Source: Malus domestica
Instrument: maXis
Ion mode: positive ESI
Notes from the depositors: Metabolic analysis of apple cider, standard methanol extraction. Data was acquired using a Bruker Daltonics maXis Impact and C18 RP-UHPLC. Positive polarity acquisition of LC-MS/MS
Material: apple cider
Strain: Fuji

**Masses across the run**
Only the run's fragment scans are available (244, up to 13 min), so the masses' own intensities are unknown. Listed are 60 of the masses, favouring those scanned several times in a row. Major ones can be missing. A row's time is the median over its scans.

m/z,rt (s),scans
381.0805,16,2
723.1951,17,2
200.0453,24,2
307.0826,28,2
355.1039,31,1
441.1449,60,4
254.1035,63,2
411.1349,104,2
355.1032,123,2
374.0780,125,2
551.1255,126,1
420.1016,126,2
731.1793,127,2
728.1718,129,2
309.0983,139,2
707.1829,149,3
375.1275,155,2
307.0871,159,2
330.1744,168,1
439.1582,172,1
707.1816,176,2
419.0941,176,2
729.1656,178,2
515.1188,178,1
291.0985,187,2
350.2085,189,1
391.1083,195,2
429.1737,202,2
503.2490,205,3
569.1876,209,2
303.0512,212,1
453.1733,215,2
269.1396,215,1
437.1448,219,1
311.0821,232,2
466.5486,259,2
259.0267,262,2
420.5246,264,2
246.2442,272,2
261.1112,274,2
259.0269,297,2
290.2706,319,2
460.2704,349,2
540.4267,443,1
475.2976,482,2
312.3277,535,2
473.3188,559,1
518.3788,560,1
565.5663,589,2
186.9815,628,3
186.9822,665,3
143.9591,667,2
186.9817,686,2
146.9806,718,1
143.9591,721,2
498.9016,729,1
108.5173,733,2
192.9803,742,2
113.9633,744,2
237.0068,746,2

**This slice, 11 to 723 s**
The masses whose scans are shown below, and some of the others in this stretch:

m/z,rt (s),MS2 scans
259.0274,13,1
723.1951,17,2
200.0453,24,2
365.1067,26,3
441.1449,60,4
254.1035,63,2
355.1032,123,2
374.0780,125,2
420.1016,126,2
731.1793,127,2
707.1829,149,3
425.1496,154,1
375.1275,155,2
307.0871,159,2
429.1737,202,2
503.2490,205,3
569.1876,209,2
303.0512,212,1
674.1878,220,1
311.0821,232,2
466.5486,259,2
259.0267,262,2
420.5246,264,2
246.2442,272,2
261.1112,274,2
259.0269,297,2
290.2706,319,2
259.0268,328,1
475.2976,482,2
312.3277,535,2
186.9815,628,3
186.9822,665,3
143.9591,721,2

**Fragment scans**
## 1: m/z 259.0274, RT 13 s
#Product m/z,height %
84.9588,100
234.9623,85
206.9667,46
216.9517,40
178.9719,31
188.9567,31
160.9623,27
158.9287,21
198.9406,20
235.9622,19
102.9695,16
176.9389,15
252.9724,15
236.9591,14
Reads as inorganic or metal-containing ion.

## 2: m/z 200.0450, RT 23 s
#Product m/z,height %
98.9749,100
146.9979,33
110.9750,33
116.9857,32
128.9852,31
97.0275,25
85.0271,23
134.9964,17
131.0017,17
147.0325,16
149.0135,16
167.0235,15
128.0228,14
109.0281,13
Reads as calcium adduct ion (CaC4H13N2O3Na+).

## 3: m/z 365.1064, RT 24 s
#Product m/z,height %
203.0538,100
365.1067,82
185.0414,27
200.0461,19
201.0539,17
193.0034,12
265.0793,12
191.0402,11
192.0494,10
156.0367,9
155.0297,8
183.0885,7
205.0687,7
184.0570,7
Tentative composition C12H22NaO11+.
Peaks:
185.0414: C6H10NaO5+
200.0461: C12H8O3+•
203.0538: C6H12NaO6+
205.0687: C6H14NaO6+
365.1067: precursor

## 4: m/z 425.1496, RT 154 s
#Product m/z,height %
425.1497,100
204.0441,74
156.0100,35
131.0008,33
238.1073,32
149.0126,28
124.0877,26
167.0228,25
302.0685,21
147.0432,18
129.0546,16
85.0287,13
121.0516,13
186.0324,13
Likely formula C18H24N4O6S ([M+H]+, ion C18H25N4O6S+).
Structure candidates for C18H24N4O6S [M+H]+, most likely first:
Cc1cc(C)nc(NS(=O)(=O)c2ccc(NC3OC(C)C(O)C(O)C3O)cc2)n1 (in silico), p=0.22
other, p=0.78
Peaks:
85.0287: C4H5O2+
121.0516: C5H5N4+
124.0877: C6H10N3+
129.0546: C6H9O3+
147.0432: C9H7O2+
156.0100: C4H4N4OS+•
238.1073: C12H16NO4+
302.0685: C12H16NO6S+
425.1497: precursor

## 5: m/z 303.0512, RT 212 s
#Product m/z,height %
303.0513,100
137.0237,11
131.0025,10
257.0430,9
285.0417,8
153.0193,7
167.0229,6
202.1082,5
Composition C15H11O7+; not identified further.

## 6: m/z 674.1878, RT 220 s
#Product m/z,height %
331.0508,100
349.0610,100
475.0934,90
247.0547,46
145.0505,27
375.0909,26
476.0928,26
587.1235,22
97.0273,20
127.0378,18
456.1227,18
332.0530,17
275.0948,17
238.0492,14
Unassigned.

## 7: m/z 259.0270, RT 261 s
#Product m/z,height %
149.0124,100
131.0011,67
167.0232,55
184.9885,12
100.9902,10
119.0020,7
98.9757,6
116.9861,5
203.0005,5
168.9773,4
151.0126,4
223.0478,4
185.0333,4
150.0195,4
Reads as metal adduct ion.

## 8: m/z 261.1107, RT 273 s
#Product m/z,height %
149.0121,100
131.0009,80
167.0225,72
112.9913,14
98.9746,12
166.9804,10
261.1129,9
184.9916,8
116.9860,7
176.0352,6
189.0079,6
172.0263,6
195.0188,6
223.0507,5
Reads as calcium adduct ion (CaC7H22N2O4Na+).

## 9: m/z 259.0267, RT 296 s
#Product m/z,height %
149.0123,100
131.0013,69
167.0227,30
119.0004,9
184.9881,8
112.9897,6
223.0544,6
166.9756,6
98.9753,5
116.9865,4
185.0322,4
Reads as metal adduct ion.

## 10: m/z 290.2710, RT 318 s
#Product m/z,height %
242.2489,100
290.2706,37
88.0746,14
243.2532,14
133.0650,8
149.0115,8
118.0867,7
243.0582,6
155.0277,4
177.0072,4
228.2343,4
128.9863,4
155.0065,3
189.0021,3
Likely formula C16H35NO3 ([M+H]+, ion C16H36NO3+).
Structure candidates for C16H35NO3 [M+H]+, most likely first:
N,N-bis(2-hydroxyethyl)dodecan-1-amine oxide, CCCCCCCCCCCC[N+]([O-])(CCO)CCO, p=0.46
other, p=0.54
Peaks:
88.0746: C4H10NO+
118.0867: C5H12NO2+
242.2489: C15H32NO+
290.2706: precursor

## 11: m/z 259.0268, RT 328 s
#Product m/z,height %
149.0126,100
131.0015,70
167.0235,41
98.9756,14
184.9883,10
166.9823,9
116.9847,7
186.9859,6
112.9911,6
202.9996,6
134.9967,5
Reads as metal adduct ion.

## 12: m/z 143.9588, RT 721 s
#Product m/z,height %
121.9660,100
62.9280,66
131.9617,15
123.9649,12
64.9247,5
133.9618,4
Reads as inorganic or metal-containing ion.

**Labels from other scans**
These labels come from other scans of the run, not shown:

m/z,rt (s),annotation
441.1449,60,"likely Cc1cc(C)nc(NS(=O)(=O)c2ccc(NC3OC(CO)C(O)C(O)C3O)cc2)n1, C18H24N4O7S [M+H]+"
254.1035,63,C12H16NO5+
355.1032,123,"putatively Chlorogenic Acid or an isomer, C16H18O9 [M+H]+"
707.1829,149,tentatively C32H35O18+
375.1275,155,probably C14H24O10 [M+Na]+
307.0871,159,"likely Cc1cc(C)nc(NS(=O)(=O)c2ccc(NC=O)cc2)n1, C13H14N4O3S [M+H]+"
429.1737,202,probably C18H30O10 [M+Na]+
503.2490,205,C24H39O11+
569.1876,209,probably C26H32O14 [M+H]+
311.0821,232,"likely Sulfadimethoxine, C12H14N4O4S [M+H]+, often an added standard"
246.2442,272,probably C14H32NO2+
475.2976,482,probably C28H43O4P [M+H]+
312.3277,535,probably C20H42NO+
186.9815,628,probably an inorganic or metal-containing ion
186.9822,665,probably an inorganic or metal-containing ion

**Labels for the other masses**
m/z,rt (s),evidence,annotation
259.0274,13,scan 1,probably an inorganic or metal-containing ion
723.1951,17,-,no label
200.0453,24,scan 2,probably a calcium adduct ion
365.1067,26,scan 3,tentatively C12H22NaO11+
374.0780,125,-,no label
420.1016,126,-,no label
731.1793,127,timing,probably [2M+Na]+ of the molecule that gives 355.1032 (putatively Chlorogenic Acid or an isomer)
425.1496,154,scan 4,probably C18H24N4O6S [M+H]+
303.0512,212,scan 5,probably C15H11O7+
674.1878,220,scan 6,no label
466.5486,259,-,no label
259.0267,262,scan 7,probably a metal adduct ion
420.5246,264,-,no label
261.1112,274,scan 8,probably a calcium adduct ion
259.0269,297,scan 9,probably a metal adduct ion
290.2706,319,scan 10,probably C16H35NO3 [M+H]+
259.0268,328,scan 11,probably a metal adduct ion
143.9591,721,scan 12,probably an inorganic or metal-containing ion

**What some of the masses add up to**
- At 123 s, 2 masses probably come from one molecule, putatively Chlorogenic Acid or an isomer (C16H18O9): 355.1032 [M+H]+ and 731.1793 [2M+Na]+.